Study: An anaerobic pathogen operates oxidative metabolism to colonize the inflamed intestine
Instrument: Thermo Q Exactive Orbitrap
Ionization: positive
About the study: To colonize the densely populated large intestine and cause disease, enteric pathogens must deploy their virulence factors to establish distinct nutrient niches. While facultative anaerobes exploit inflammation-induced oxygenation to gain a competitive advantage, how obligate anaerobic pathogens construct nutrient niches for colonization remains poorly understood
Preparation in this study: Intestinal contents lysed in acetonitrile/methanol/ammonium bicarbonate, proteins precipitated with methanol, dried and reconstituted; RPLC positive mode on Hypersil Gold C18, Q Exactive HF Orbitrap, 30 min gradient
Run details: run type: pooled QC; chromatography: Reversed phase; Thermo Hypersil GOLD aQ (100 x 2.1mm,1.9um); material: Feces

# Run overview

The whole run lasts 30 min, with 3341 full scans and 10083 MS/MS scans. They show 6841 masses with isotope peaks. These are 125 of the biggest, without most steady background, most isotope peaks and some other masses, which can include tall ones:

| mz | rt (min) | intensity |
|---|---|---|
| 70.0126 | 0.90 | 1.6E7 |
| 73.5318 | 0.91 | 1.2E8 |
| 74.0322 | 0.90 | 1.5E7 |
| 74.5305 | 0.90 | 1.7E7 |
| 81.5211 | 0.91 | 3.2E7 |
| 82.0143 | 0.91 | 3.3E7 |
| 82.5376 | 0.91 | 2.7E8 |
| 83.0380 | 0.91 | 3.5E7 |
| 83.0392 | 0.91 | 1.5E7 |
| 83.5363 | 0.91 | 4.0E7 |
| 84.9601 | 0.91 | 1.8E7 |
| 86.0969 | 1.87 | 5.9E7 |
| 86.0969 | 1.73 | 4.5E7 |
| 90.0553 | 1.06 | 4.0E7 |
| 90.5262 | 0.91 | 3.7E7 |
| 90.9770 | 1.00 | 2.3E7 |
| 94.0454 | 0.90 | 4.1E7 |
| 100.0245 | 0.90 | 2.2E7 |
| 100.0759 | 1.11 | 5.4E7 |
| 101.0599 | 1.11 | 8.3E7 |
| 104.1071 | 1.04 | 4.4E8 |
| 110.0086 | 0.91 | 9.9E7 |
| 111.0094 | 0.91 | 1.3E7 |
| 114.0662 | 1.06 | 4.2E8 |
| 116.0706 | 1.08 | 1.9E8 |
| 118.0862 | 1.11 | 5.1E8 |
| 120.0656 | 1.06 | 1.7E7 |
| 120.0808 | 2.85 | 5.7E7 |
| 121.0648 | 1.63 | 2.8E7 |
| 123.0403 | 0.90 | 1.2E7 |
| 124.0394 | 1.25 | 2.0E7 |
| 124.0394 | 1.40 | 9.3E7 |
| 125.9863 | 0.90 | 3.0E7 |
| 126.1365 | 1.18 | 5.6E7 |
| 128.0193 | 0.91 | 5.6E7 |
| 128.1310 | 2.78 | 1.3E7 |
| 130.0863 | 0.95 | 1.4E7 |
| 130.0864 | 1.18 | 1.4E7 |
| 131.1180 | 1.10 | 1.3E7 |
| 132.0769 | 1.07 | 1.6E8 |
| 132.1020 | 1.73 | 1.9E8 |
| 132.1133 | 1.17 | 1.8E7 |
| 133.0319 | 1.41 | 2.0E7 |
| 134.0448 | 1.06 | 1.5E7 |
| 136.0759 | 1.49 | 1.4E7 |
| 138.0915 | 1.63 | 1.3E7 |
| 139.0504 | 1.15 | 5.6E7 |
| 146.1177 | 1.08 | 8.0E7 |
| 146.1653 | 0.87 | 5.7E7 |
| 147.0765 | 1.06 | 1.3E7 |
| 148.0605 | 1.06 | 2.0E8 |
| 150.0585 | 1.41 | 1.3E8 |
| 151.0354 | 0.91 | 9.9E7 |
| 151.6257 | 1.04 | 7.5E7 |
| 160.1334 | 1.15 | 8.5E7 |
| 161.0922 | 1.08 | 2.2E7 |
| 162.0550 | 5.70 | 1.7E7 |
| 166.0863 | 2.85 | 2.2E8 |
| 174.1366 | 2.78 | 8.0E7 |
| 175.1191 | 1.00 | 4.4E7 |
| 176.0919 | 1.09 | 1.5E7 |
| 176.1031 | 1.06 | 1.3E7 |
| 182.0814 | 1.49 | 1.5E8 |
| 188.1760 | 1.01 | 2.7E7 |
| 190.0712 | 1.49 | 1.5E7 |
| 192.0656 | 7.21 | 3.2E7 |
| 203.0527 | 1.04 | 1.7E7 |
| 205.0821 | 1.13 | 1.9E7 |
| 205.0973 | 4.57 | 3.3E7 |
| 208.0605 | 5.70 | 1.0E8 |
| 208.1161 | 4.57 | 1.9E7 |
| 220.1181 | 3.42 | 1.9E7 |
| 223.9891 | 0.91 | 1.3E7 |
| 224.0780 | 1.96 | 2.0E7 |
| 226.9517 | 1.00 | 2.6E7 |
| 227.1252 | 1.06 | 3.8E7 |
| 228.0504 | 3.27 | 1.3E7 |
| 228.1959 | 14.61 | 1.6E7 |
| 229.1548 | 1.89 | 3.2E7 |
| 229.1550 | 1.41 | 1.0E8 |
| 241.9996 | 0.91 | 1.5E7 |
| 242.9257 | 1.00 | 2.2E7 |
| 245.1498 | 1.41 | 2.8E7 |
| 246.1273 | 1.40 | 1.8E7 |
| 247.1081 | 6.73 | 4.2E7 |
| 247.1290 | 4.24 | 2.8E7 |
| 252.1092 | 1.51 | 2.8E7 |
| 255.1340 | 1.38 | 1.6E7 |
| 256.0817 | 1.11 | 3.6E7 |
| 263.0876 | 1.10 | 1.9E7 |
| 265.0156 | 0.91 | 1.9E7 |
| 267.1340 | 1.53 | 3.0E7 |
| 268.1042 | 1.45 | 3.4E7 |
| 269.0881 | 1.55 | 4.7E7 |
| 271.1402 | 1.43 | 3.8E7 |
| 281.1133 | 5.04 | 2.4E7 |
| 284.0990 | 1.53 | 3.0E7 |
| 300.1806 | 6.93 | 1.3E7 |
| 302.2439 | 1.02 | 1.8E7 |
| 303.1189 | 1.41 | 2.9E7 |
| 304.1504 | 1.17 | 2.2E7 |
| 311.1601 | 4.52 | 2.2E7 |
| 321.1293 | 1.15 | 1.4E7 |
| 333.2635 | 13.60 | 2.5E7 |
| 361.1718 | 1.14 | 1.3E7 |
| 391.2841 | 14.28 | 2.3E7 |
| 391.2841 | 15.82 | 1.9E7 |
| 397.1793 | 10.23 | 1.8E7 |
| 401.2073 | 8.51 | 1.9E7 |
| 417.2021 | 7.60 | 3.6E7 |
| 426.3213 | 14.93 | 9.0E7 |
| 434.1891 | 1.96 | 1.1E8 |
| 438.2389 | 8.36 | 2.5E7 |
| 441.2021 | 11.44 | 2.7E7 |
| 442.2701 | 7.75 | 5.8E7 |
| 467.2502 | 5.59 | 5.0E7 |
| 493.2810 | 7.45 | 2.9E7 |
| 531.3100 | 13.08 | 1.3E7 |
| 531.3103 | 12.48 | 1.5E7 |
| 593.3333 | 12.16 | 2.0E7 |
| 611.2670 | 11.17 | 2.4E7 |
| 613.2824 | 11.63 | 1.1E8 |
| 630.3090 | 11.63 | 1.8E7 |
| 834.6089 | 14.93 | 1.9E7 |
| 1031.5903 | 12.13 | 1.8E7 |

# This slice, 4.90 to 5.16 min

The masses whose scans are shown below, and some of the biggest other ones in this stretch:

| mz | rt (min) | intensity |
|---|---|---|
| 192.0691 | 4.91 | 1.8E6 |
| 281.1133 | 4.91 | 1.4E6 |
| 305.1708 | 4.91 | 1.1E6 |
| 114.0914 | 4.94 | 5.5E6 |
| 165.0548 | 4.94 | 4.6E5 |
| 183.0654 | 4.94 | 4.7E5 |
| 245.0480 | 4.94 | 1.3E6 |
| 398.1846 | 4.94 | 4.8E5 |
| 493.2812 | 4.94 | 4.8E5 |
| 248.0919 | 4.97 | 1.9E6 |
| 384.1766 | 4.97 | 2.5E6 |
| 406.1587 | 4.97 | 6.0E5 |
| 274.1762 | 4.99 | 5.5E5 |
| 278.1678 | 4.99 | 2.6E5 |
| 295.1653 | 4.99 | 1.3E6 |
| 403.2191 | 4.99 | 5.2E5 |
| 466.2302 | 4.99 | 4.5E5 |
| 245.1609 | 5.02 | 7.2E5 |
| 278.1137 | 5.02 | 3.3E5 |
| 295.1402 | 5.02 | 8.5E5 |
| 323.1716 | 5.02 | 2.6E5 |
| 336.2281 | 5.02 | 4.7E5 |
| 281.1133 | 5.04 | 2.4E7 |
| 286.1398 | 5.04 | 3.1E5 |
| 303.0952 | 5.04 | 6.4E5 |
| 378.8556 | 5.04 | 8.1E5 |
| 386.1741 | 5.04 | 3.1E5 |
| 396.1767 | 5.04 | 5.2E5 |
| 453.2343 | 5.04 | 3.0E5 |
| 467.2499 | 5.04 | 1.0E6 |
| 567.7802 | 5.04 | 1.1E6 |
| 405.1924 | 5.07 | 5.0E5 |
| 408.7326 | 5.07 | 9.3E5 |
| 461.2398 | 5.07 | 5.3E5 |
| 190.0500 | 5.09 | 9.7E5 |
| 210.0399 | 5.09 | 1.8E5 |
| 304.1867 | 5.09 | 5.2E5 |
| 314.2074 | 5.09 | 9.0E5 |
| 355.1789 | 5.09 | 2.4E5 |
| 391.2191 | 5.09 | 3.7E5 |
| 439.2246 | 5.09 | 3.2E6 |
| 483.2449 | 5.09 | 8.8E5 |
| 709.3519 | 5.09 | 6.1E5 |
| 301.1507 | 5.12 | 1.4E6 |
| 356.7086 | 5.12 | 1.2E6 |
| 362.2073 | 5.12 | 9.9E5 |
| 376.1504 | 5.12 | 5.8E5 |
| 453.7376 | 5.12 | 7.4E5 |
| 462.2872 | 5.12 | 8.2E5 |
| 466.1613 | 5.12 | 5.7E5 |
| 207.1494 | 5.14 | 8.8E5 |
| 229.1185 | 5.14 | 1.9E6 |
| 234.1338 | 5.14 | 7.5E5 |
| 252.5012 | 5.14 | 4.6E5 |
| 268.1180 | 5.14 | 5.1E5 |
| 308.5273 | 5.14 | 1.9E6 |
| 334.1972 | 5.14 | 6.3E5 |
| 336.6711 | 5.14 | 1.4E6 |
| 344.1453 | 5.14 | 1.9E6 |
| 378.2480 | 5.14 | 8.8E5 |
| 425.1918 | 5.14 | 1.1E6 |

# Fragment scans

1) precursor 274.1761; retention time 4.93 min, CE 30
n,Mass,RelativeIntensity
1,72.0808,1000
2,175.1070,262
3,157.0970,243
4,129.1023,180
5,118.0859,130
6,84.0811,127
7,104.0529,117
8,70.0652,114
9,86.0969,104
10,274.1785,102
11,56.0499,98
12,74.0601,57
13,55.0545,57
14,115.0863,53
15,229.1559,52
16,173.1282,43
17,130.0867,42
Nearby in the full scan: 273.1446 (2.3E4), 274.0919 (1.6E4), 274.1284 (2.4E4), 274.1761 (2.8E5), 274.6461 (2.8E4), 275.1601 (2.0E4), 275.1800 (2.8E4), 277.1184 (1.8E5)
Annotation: C12H24N3O4+; most likely C12H23N3O4 as [M+H]+. No structure assigned. (p = 0.96).
Assigned peaks: 55.0545 C4H7+ | 56.0499 C3H6N+ | 70.0652 C4H8N+ | 72.0808 C4H10N+ | 74.0601 C3H8NO+ | 84.0811 C5H10N+ | 86.0969 C5H12N+ | 115.0863 C5H11N2O+ | 118.0859 C5H12NO2+ | 129.1023 C6H13N2O+ | 130.0867 C6H12NO2+ | 157.0970 C7H13N2O2+ | 173.1282 C8H17N2O2+ | 175.1070 C7H15N2O3+ | 229.1559 C11H21N2O3+ | 274.1785 C12H24N3O4+ (precursor)
Chance of each structure for C12H23N3O4 [M+H]+: Val-Gly-Val, CC(C)C(N)C(=O)NCC(=O)NC(C(=O)O)C(C)C, p=0.39 | Gly-Val-Val, CC(C)C(NC(=O)C(NC(=O)CN)C(C)C)C(=O)O, p=0.04 | other, p=0.57

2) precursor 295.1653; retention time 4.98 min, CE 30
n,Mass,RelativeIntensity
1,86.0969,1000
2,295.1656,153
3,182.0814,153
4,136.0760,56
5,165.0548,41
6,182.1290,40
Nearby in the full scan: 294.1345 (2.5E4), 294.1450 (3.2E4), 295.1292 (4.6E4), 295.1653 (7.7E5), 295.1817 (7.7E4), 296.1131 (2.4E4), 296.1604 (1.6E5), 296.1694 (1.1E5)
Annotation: Tentatively H-Leu-Tyr-OH, CC(C)CC(N)C(=O)NC(Cc1ccc(O)cc1)C(=O)O or a related isomer (C15H22N2O4, [M+H]+). (p = 0.64). Likely class: Carboxylic acids and derivatives.
Assigned peaks: 86.0969 C5H12N+ | 136.0760 C8H10NO+ | 165.0548 C9H9O3+ | 182.0814 C9H12NO3+ | 295.1656 C15H23N2O4+ (precursor)

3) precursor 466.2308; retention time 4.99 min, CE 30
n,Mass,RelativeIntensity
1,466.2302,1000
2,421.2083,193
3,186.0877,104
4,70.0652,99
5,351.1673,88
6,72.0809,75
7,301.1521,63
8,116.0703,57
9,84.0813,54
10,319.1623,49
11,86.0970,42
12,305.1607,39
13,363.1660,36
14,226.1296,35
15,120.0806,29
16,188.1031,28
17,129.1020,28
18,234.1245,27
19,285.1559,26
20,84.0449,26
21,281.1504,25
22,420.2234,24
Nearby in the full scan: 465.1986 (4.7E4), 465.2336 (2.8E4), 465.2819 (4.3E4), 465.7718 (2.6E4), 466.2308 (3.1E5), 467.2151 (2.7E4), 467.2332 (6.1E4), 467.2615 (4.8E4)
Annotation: Fragments with one fitting formula: 129.1020 C6H13N2O+, 120.0806 C8H10N+, 116.0703 C5H10NO2+, 86.0970 C5H12N+, 84.0813 C5H10N+, 84.0449 C4H6NO+, 72.0809 C4H10N+, 70.0652 C4H8N+. Often a marker: 86.0970 (leucine or isoleucine immonium), 84.0813 (lysine or pipecolate immonium), 70.0652 (proline immonium); isomers are possible. Tentative formulas, best first: C21H32N5O7+, score 0.15.

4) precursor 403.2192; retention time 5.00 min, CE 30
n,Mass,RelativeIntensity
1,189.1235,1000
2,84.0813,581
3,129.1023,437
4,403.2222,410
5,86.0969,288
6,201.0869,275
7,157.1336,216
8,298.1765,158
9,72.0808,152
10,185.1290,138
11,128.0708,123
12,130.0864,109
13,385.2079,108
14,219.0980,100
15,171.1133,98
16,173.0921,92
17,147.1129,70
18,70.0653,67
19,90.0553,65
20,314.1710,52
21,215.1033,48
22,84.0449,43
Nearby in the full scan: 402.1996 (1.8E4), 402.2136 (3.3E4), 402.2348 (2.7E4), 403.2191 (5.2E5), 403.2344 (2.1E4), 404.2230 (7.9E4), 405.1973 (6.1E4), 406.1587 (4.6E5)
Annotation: C17H31N4O7+; most likely C17H30N4O7 as [M+H]+. No structure assigned. (p = 0.99).
Assigned peaks: 70.0653 C4H8N+ | 72.0808 C4H10N+ | 84.0449 C4H6NO+ | 84.0813 C5H10N+ | 86.0969 C5H12N+ | 90.0553 C3H8NO2+ | 128.0708 C6H10NO2+ | 129.1023 C6H13N2O+ | 130.0864 C6H12NO2+ | 147.1129 C6H15N2O2+ | 157.1336 C8H17N2O+ | 171.1133 C8H15N2O2+ | 173.0921 C7H13N2O3+ | 185.1290 C9H17N2O2+ | 189.1235 C8H17N2O3+ | 201.0869 C8H13N2O4+ | 215.1033 C9H15N2O4+ | 219.0980 C8H15N2O5+ | 298.1765 C14H24N3O4+ | 314.1710 C14H24N3O5+ | 385.2079 C17H29N4O6+ | 403.2222 C17H31N4O7+ (precursor)

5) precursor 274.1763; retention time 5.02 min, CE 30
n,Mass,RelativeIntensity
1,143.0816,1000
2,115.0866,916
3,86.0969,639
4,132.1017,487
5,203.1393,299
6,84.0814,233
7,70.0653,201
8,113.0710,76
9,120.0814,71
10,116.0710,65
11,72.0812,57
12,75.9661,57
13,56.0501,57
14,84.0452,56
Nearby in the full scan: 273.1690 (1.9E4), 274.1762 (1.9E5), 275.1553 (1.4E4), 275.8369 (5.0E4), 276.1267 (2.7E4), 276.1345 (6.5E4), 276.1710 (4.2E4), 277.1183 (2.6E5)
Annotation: C12H24N3O4+; most likely C12H23N3O4 as [M+H]+. No structure assigned. (p = 0.98).
Assigned peaks: 56.0501 C3H6N+ | 70.0653 C4H8N+ | 72.0812 C4H10N+ | 84.0452 C4H6NO+ | 84.0814 C5H10N+ | 86.0969 C5H12N+ | 113.0710 C5H9N2O+ | 115.0866 C5H11N2O+ | 116.0710 C5H10NO2+ | 120.0814 C8H10N+ | 132.1017 C6H14NO2+ | 143.0816 C6H11N2O2+ | 203.1393 C9H19N2O3+
Chance of each structure for C12H23N3O4 [M+H]+: Ala-Ala-Leu, CC(C)CC(NC(=O)C(C)NC(=O)C(C)N)C(=O)O, p=0.19 | Ala-Ala-Ile, CCC(C)C(NC(=O)C(C)NC(=O)C(C)N)C(=O)O, p=0.14 | other, p=0.67

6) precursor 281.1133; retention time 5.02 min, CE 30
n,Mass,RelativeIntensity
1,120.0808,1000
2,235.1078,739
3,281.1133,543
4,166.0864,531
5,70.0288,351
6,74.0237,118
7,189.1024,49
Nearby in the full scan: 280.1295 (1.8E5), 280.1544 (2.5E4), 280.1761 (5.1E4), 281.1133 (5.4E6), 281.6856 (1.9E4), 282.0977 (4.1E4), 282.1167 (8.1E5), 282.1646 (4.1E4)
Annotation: Tentatively beta-aspartyl-phenylalanine, NC(CC(=O)NC(Cc1ccccc1)C(=O)O)C(=O)O (C13H16N2O5, [M+H]+). (p = 0.62).
Assigned peaks: 70.0288 C3H4NO+ | 74.0237 C2H4NO2+ | 120.0808 C8H10N+ | 166.0864 C9H12NO2+ | 189.1024 C11H13N2O+ | 235.1078 C12H15N2O3+ | 281.1133 C13H17N2O5+ (precursor)
Chance of each structure for C13H16N2O5 [M+H]+: beta-aspartyl-phenylalanine, NC(CC(=O)NC(Cc1ccccc1)C(=O)O)C(=O)O, p=0.62 | Asp-Phe, NC(CC(=O)O)C(=O)NC(Cc1ccccc1)C(=O)O, p=0.05 | other, p=0.33

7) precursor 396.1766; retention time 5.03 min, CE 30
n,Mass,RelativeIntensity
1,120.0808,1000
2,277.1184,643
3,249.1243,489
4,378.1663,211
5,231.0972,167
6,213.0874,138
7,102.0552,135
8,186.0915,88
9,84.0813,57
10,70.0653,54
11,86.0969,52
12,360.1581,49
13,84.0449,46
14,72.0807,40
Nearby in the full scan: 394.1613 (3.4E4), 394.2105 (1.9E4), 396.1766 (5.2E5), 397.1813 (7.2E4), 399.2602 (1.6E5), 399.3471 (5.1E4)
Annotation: Tentatively Phe-Glu-Thr, CC(O)C(NC(=O)C(CCC(=O)O)NC(=O)C(N)Cc1ccccc1)C(=O)O or a related isomer (C18H25N3O7, [M+H]+). (p = 0.52).
Assigned peaks: 70.0653 C4H8N+ | 72.0807 C4H10N+ | 84.0449 C4H6NO+ | 84.0813 C5H10N+ | 86.0969 C5H12N+ | 102.0552 C4H8NO2+ | 120.0808 C8H10N+ | 186.0915 C12H12NO+ | 213.0874 C9H13N2O4+ | 231.0972 C9H15N2O5+ | 249.1243 C13H17N2O3+ | 277.1184 C14H17N2O4+ | 378.1663 C18H24N3O6+
Chance of each structure for C18H25N3O7 [M+H]+: Phe-Glu-Thr, CC(O)C(NC(=O)C(CCC(=O)O)NC(=O)C(N)Cc1ccccc1)C(=O)O, p=0.40 | Glu-Phe-Thr, CC(O)C(NC(=O)C(Cc1ccccc1)NC(=O)C(N)CCC(=O)O)C(=O)O, p=0.20 | other, p=0.40

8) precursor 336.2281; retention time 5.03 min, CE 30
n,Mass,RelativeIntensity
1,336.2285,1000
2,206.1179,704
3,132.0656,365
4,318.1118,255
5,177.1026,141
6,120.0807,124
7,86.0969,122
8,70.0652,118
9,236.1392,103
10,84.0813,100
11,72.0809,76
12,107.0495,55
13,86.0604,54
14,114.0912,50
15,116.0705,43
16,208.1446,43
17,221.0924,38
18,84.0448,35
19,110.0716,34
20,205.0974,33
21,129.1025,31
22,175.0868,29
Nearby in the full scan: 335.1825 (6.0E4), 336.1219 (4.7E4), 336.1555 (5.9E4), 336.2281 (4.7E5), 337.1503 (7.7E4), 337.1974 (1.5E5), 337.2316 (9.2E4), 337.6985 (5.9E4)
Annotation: C18H30N3O3+; most likely C18H29N3O3 as [M+H]+. No structure assigned. (p = 0.77).
Assigned peaks: 70.0652 C4H8N+ | 72.0809 C4H10N+ | 84.0448 C4H6NO+ | 84.0813 C5H10N+ | 86.0604 C4H8NO+ | 86.0969 C5H12N+ | 107.0495 C7H7O+ | 110.0716 C5H8N3+ | 114.0912 C6H12NO+ | 116.0705 C5H10NO2+ | 120.0807 C8H10N+ | 129.1025 C6H13N2O+ | 132.0656 C5H10NO3+ | 175.0868 C10H11N2O+ | 177.1026 C10H13N2O+ | 205.0974 C11H13N2O2+ | 206.1179 C12H16NO2+ | 208.1446 C11H18N3O+ | 221.0924 C11H13N2O3+ | 236.1392 C12H18N3O2+ | 336.2285 C18H30N3O3+ (precursor)

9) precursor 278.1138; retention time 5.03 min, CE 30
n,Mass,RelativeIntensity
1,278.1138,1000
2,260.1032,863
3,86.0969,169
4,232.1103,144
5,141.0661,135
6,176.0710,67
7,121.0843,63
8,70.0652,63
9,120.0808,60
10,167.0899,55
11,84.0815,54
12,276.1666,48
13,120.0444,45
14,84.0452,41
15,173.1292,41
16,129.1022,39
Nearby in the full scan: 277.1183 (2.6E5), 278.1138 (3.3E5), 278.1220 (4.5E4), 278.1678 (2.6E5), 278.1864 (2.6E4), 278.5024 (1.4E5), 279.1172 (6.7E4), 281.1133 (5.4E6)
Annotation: C13H16N3O4+; most likely C13H15N3O4 as [M+H]+. No structure assigned. (p = 0.82) The spectrum may be mixed.
Assigned peaks: 70.0652 C4H8N+ | 84.0452 C4H6NO+ | 84.0815 C5H10N+ | 86.0969 C5H12N+ | 120.0444 C7H6NO+ | 120.0808 C8H10N+ | 141.0661 C6H9N2O2+ | 176.0710 C10H10NO2+ | 260.1032 C13H14N3O3+ | 278.1138 C13H16N3O4+ (precursor)

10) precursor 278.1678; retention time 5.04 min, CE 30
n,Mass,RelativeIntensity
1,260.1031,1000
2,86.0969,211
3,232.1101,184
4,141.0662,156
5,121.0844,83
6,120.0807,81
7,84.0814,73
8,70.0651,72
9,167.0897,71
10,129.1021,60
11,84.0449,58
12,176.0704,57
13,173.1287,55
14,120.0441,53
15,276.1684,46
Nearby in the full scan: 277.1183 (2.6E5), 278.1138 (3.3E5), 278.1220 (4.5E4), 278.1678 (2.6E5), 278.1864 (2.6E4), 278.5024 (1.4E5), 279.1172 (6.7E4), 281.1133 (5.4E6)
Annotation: Fragments with one fitting formula: 120.0807 C8H10N+, 86.0969 C5H12N+, 84.0814 C5H10N+, 70.0651 C4H8N+. Often a marker: 86.0969 (leucine or isoleucine immonium); isomers are possible. The spectrum may be mixed.

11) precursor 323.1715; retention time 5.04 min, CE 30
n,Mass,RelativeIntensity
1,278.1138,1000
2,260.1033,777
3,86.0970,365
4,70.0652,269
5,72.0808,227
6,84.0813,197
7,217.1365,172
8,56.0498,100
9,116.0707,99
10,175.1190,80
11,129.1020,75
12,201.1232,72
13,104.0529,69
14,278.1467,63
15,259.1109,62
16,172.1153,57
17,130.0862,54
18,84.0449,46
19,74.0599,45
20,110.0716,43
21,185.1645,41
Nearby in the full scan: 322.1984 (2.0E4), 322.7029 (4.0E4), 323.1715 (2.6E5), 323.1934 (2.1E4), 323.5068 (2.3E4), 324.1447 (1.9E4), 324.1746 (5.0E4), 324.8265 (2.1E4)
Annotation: Mass differences fit C2H7N to 278.1138. Tentative formulas, best first: C15H23N4O4+, score 0.58. The first would be C15H22N4O4 as [M+H]+. Assuming C15H23N4O4+: fragment formulas: 278.1138 C13H16N3O4+, 260.1033 C13H14N3O3+, 201.1232 C9H17N2O3+, 175.1190 C6H15N4O2+, 130.0862 C6H12NO2+, 129.1020 C6H13N2O+, 116.0707 C5H10NO2+, 110.0716 C5H8N3+, 86.0970 C5H12N+, 84.0813 C5H10N+, 84.0449 C4H6NO+, 74.0599 C3H8NO+, 72.0808 C4H10N+, 70.0652 C4H8N+, 56.0498 C3H6N+.

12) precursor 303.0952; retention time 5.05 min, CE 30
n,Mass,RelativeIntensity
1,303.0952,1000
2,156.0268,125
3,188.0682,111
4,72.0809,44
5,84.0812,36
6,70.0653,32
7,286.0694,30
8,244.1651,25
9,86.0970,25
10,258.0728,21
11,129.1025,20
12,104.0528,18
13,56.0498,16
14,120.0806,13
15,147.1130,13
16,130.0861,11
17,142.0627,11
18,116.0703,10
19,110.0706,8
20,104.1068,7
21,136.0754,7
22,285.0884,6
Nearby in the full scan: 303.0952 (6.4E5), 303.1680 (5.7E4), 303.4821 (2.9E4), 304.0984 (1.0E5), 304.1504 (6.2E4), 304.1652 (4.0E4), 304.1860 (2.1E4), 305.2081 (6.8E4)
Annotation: Appears at about the same time as scan 6, and together they fit one molecule, C13H16N2O5, as [M+H]+ there and [M+Na]+ here. Tentatively beta-aspartyl-phenylalanine, NC(CC(=O)NC(Cc1ccccc1)C(=O)O)C(=O)O or a related isomer (C13H16N2O5, [M+Na]+). (p = 0.50).
Assigned peaks: 56.0498 C3H6N+ | 70.0653 C4H8N+ | 72.0809 C4H10N+ | 84.0812 C5H10N+ | 86.0970 C5H12N+ | 116.0703 C5H10NO2+ | 120.0806 C8H10N+ | 129.1025 C6H13N2O+ | 130.0861 C6H12NO2+ | 136.0754 C8H10NO+ | 142.0627 C8H9NNa+ | 156.0268 C4H7NNaO4+ | 188.0682 C9H11NNaO2+ | 286.0694 C13H13NNaO5+ | 303.0952 C13H16N2NaO5+ (precursor)
Chance of each structure for C13H16N2O5 [M+Na]+: beta-aspartyl-phenylalanine, NC(CC(=O)NC(Cc1ccccc1)C(=O)O)C(=O)O, p=0.27 | Asp-Phe, NC(CC(=O)O)C(=O)NC(Cc1ccccc1)C(=O)O, p=0.03 | other, p=0.70

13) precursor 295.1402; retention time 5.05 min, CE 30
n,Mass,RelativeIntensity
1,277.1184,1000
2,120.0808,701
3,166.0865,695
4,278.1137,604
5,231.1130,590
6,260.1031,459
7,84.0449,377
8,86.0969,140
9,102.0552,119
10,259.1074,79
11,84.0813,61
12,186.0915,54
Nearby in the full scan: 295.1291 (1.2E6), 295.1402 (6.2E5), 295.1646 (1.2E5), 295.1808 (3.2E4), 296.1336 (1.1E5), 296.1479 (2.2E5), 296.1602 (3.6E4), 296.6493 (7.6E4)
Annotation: Appears at about the same time as scan 9, and together they fit one molecule, C13H15N3O4, as [M+H]+ there and [M+NH4]+ here. So this ion is probably C13H19N4O4+.
Assigned peaks: 84.0449 C4H6NO+ | 84.0813 C5H10N+ | 86.0969 C5H12N+ | 102.0552 C4H8NO2+ | 120.0808 C8H10N+ | 166.0865 C9H12NO2+ | 186.0915 C12H12NO+ | 260.1031 C13H14N3O3+ | 278.1137 C13H16N3O4+

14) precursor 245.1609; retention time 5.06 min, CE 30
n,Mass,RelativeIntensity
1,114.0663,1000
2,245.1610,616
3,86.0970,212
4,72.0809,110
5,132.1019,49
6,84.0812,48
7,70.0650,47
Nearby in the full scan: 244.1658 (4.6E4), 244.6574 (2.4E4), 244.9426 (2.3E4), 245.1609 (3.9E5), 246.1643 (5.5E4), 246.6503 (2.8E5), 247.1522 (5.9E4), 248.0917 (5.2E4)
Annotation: C10H21N4O3+; most likely C10H20N4O3 as [M+H]+. No structure assigned. (p = 0.96).
Assigned peaks: 70.0650 C4H8N+ | 72.0809 C4H10N+ | 84.0812 C5H10N+ | 86.0970 C5H12N+ | 114.0663 C4H8N3O+ | 132.1019 C6H14NO2+ | 245.1610 C10H21N4O3+ (precursor)
Chance of each structure for C10H20N4O3 [M+H]+: CCC(C)C(NC(=O)CN(C)C(=N)N)C(=O)O, p=0.11 | CC(C)CC(NC(=O)CN(C)C(=N)N)C(=O)O, p=0.10 | other, p=0.79

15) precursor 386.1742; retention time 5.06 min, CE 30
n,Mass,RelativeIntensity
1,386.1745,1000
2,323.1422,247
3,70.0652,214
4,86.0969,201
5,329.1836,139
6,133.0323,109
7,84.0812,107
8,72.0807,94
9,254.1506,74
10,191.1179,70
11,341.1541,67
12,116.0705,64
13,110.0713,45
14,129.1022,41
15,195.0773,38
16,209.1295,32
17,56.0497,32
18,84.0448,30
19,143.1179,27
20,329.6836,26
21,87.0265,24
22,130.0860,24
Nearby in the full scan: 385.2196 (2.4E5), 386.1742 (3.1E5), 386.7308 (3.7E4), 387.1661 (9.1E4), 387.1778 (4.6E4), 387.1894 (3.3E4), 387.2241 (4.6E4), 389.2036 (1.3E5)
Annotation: Best ion formula, uncertain: C17H26N3O7+. The selected precursor is its M+2 isotope peak. (p = 0.82)

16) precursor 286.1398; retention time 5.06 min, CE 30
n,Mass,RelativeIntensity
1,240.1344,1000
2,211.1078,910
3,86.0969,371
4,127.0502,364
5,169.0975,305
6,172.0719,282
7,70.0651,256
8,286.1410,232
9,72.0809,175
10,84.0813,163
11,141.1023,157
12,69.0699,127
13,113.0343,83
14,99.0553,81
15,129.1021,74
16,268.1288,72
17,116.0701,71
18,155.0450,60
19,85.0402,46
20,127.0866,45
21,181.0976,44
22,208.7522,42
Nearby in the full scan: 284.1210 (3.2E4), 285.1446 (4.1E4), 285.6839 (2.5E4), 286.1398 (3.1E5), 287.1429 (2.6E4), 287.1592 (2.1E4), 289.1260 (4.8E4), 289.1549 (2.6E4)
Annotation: Best ion formula, uncertain: C12H20N3O5+. (p = 0.78).
Assigned peaks: 69.0699 C5H9+ | 70.0651 C4H8N+ | 72.0809 C4H10N+ | 84.0813 C5H10N+ | 85.0402 C3H5N2O+ | 86.0969 C5H12N+ | 99.0553 C4H7N2O+ | 113.0343 C4H5N2O2+ | 116.0701 C5H10NO2+ | 127.0502 C5H7N2O2+ | 127.0866 C6H11N2O+ | 129.1021 C6H13N2O+ | 141.1023 C7H13N2O+ | 155.0450 C6H7N2O3+ | 169.0975 C8H13N2O2+ | 172.0719 C6H10N3O3+ | 181.0976 C9H13N2O2+ | 211.1078 C10H15N2O3+ | 240.1344 C11H18N3O3+ | 268.1288 C12H18N3O4+ | 286.1410 C12H20N3O5+ (precursor)

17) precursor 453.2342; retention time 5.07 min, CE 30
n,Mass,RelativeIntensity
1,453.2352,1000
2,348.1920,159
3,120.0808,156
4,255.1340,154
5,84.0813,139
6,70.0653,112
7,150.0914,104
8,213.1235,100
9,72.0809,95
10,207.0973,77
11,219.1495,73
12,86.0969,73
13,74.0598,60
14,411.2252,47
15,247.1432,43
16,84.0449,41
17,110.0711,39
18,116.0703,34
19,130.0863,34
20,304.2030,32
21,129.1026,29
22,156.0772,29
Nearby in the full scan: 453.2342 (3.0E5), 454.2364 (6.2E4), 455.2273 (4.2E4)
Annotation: C21H33N4O7+; most likely C21H32N4O7 as [M+H]+. No structure assigned. (p = 0.96).
Assigned peaks: 70.0653 C4H8N+ | 72.0809 C4H10N+ | 74.0598 C3H8NO+ | 84.0449 C4H6NO+ | 84.0813 C5H10N+ | 86.0969 C5H12N+ | 110.0711 C5H8N3+ | 116.0703 C5H10NO2+ | 120.0808 C8H10N+ | 129.1026 C6H13N2O+ | 130.0863 C6H12NO2+ | 150.0914 C9H12NO+ | 156.0772 C6H10N3O2+ | 207.0973 C7H15N2O5+ | 213.1235 C10H17N2O3+ | 219.1495 C13H19N2O+ | 255.1340 C12H19N2O4+ | 304.2030 C17H26N3O2+ | 348.1920 C18H26N3O4+ | 411.2252 C19H31N4O6+ | 453.2352 C21H33N4O7+ (precursor)

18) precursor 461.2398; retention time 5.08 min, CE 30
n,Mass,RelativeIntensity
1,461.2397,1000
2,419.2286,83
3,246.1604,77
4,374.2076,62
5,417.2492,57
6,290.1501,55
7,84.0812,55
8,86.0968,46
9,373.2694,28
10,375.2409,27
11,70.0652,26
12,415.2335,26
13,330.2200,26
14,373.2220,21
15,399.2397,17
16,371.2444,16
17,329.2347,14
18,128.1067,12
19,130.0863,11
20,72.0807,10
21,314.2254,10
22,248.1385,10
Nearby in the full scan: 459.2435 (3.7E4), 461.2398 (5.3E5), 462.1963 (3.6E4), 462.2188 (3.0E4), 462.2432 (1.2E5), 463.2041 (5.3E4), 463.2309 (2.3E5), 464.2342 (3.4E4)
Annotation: C23H33N4O6+; most likely C23H32N4O6 as [M+H]+. No structure assigned. (p = 0.83).
Assigned peaks: 70.0652 C4H8N+ | 72.0807 C4H10N+ | 84.0812 C5H10N+ | 86.0968 C5H12N+ | 128.1067 C7H14NO+ | 130.0863 C6H12NO2+ | 246.1604 C14H20N3O+ | 290.1501 C15H20N3O3+ | 329.2347 C19H29N4O+ | 330.2200 C21H30O3+• | 371.2444 C21H31N4O2+ | 374.2076 C20H28N3O4+ | 375.2409 C22H33NO4+• | 399.2397 C22H31N4O3+ | 415.2335 C22H31N4O4+ | 417.2492 C22H33N4O4+ | 419.2286 C21H31N4O5+ | 461.2397 C23H33N4O6+ (precursor)

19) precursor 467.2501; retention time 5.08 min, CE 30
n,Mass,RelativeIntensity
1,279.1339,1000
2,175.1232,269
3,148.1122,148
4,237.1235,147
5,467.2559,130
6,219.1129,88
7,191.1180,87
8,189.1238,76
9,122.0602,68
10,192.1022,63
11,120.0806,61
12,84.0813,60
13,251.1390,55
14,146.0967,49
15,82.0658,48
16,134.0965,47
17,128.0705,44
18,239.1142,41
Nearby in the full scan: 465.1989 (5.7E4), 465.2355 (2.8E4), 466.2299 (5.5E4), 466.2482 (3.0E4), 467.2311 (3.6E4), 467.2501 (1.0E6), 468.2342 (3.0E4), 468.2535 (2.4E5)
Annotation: Best ion formula, uncertain: C22H35N4O7+. (p = 0.56).
Assigned peaks: 82.0658 C5H8N+ | 84.0813 C5H10N+ | 120.0806 C8H10N+ | 122.0602 C7H8NO+ | 128.0705 C6H10NO2+ | 134.0965 C9H12N+ | 146.0967 C10H12N+ | 148.1122 C10H14N+ | 175.1232 C11H15N2+ | 189.1238 C8H17N2O3+ | 191.1180 C11H15N2O+ | 192.1022 C11H14NO2+ | 219.1129 C12H15N2O2+ | 237.1235 C12H17N2O3+ | 239.1142 C10H15N4O3+ | 251.1390 C13H19N2O3+ | 279.1339 C14H19N2O4+ | 467.2559 C22H35N4O7+ (precursor)

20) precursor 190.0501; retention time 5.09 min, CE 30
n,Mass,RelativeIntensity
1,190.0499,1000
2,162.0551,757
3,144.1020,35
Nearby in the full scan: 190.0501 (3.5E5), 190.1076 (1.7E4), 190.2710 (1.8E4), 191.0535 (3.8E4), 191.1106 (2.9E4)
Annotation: C10H8NO3+; most likely C10H7NO3 as [M+H]+. No structure assigned. (p = 0.97).
Assigned peaks: 162.0551 C9H8NO2+ | 190.0499 C10H8NO3+ (precursor)

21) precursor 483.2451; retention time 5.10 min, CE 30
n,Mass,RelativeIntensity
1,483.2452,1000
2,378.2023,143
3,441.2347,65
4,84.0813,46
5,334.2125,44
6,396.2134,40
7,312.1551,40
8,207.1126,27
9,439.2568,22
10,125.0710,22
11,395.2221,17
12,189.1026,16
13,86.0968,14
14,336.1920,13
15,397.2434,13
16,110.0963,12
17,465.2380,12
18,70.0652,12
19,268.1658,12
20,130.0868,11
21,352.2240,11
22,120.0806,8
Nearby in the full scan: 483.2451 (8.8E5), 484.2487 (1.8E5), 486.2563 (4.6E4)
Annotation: C22H35N4O8+; most likely C22H34N4O8 as [M+H]+. No structure assigned. (p = 0.82). Likely class: Carboxylic acids and derivatives.
Assigned peaks: 70.0652 C4H8N+ | 84.0813 C5H10N+ | 86.0968 C5H12N+ | 110.0963 C7H12N+ | 120.0806 C8H10N+ | 125.0710 C6H9N2O+ | 130.0868 C6H12NO2+ | 189.1026 C11H13N2O+ | 207.1126 C11H15N2O2+ | 268.1658 C13H22N3O3+ | 312.1551 C14H22N3O5+ | 334.2125 C18H28N3O3+ | 336.1920 C17H26N3O4+ | 352.2240 C18H30N3O4+ | 378.2023 C19H28N3O5+ | 396.2134 C19H30N3O6+ | 439.2568 C21H35N4O6+ | 441.2347 C20H33N4O7+ | 483.2452 C22H35N4O8+ (precursor)

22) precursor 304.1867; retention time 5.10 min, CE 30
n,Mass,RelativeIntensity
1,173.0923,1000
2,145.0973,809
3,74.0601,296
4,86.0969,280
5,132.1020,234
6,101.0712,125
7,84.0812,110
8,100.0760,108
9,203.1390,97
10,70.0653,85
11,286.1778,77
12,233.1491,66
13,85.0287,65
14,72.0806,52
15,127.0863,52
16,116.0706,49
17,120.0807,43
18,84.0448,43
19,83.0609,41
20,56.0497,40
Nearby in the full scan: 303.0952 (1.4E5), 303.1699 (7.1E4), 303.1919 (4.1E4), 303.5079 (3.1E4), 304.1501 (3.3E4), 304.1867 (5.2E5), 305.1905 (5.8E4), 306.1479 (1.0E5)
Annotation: C13H26N3O5+; most likely C13H25N3O5 as [M+H]+. No structure assigned. (p = 0.98).
Assigned peaks: 56.0497 C3H6N+ | 70.0653 C4H8N+ | 72.0806 C4H10N+ | 74.0601 C3H8NO+ | 83.0609 C4H7N2+ | 84.0448 C4H6NO+ | 84.0812 C5H10N+ | 85.0287 C4H5O2+ | 86.0969 C5H12N+ | 100.0760 C5H10NO+ | 101.0712 C4H9N2O+ | 116.0706 C5H10NO2+ | 120.0807 C8H10N+ | 127.0863 C6H11N2O+ | 132.1020 C6H14NO2+ | 145.0973 C6H13N2O2+ | 173.0923 C7H13N2O3+ | 203.1390 C9H19N2O3+ | 233.1491 C10H21N2O4+
Chance of each structure for C13H25N3O5 [M+H]+: Ala-Thr-Leu, CC(C)CC(NC(=O)C(NC(=O)C(C)N)C(C)O)C(=O)O, p=0.11 | Thr-Ala-Leu, CC(C)CC(NC(=O)C(C)NC(=O)C(N)C(C)O)C(=O)O, p=0.06 | Ala-Thr-Ile, CCC(C)C(NC(=O)C(NC(=O)C(C)N)C(C)O)C(=O)O, p=0.04 | other, p=0.79

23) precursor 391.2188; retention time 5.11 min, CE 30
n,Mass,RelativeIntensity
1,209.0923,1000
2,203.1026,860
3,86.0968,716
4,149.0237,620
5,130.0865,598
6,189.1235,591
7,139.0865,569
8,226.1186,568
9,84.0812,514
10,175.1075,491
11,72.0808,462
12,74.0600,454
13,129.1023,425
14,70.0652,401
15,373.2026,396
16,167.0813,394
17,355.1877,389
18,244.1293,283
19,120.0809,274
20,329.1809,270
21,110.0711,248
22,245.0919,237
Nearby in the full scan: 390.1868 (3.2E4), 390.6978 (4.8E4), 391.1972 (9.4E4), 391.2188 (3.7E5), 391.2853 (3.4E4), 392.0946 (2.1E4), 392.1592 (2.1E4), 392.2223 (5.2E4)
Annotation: Tentative formulas, best first: C16H31N4O7+, score 0.56. The first would be C16H30N4O7 as [M+H]+. Assuming C16H31N4O7+: fragments: 245.0919 C13H13N2O3+, 244.1293 C10H18N3O4+, 226.1186 C10H16N3O3+, 209.0923 C10H13N2O3+, 203.1026 C8H15N2O4+, 189.1235 C8H17N2O3+, 175.1075 C7H15N2O3+, 167.0813 C8H11N2O2+, 149.0237 C8H5O3+, 139.0865 C7H11N2O+, 130.0865 C6H12NO2+, 129.1023 C6H13N2O+, 120.0809 C8H10N+, 110.0711 C5H8N3+, 86.0968 C5H12N+, 84.0812 C5H10N+, 74.0600 C3H8NO+, 72.0808 C4H10N+, 70.0652 C4H8N+.

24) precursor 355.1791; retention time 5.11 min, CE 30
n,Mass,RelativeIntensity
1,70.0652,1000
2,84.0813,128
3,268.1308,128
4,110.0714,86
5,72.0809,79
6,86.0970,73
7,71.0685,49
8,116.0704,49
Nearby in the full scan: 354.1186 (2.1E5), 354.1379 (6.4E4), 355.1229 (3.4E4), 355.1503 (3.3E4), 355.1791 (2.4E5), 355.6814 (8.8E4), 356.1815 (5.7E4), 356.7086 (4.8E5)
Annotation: Fragments with one fitting formula: 110.0714 C5H8N3+, 86.0970 C5H12N+, 84.0813 C5H10N+, 72.0809 C4H10N+, 70.0652 C4H8N+. Often a marker: 70.0652 (proline immonium); isomers are possible.

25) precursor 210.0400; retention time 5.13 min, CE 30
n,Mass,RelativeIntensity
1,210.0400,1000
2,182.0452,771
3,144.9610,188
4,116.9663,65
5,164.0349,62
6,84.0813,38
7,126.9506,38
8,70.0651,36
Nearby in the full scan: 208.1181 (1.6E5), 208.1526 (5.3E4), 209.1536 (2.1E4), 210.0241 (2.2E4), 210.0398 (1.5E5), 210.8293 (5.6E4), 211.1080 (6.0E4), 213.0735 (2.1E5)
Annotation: Best ion formula, uncertain: C9H8NO5+. (p = 0.78).
Assigned peaks: 164.0349 C8H6NO3+ | 182.0452 C8H8NO4+ | 210.0400 C9H8NO5+ (precursor)

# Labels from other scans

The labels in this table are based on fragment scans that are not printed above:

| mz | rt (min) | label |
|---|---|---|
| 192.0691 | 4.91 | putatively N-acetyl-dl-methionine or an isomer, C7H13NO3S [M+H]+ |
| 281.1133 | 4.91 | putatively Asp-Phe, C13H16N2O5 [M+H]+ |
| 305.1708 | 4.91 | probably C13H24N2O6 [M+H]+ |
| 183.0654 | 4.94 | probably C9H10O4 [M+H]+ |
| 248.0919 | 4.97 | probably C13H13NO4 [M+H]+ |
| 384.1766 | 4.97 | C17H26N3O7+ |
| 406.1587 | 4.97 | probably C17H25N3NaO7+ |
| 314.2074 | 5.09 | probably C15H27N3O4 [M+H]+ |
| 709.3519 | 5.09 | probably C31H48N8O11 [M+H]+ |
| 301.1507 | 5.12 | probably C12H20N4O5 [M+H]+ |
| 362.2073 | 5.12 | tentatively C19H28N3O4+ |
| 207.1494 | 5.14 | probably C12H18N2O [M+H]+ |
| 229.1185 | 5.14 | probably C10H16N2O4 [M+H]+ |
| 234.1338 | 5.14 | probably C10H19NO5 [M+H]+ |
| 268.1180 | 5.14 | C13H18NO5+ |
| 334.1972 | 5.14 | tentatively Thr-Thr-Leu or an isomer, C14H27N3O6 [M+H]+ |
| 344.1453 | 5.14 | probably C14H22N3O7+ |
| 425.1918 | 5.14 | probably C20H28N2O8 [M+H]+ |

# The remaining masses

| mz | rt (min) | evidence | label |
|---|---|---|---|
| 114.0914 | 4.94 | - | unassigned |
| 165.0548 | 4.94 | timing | probably [M+H-H2O]+ of the molecule that gives 183.0654 (C9H10O4) |
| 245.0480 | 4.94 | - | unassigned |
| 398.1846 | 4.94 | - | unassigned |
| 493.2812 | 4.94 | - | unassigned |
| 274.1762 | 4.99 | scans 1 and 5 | probably C12H23N3O4 [M+H]+ |
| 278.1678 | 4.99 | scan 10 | unassigned |
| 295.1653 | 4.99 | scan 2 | tentatively H-Leu-Tyr-OH or an isomer, C15H22N2O4 [M+H]+ |
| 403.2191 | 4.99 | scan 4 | probably C17H30N4O7 [M+H]+ |
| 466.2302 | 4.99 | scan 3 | unassigned |
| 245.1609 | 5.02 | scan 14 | probably C10H20N4O3 [M+H]+ |
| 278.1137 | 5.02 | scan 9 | probably C13H15N3O4 [M+H]+ (the spectrum may be mixed) |
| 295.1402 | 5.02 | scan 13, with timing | probably [M+NH4]+ of the molecule that gives 278.1137 (C13H15N3O4) |
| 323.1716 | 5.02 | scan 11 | unassigned |
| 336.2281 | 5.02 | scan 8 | probably C18H29N3O3 [M+H]+ |
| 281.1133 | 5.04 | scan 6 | tentatively beta-aspartyl-phenylalanine, C13H16N2O5 [M+H]+ |
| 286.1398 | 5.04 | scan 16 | tentatively C12H20N3O5+ |
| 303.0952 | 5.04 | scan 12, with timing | probably [M+Na]+ of the molecule that gives 281.1133 (tentatively beta-aspartyl-phenylalanine) |
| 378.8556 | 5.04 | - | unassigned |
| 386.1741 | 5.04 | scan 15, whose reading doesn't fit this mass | unassigned |
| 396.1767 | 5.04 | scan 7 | tentatively Phe-Glu-Thr or an isomer, C18H25N3O7 [M+H]+ |
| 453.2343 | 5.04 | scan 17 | probably C21H32N4O7 [M+H]+ |
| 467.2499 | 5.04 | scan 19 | tentatively C22H35N4O7+ |
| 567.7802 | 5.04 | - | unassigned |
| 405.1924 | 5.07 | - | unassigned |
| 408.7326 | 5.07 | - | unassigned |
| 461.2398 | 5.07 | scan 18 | probably C23H32N4O6 [M+H]+ |
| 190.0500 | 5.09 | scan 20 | probably C10H7NO3 [M+H]+ |
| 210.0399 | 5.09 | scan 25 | tentatively C9H8NO5+ |
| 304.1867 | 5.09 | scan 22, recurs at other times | probably C13H25N3O5 [M+H]+ (perhaps background, or a peak's tail) |
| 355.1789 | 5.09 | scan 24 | unassigned |
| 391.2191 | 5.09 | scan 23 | unassigned |
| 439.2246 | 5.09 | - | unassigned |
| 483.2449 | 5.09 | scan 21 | probably C22H34N4O8 [M+H]+ |
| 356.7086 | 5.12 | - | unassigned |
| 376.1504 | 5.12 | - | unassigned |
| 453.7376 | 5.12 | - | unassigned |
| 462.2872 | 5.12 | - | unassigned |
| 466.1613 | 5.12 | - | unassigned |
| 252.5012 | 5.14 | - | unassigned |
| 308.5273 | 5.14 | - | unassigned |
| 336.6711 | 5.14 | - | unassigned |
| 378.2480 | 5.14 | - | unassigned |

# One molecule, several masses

- At 4.94 min, 2 masses probably come from one molecule, C9H10O4: 183.0654 [M+H]+ and 165.0548 [M+H-H2O]+.
- At 5.02 min, 2 masses probably come from one molecule, C13H15N3O4: 278.1137 [M+H]+ and 295.1402 [M+NH4]+.
- At 5.04 min, 2 masses probably come from one molecule, tentatively beta-aspartyl-phenylalanine (C13H16N2O5): 281.1133 [M+H]+ and 303.0952 [M+Na]+.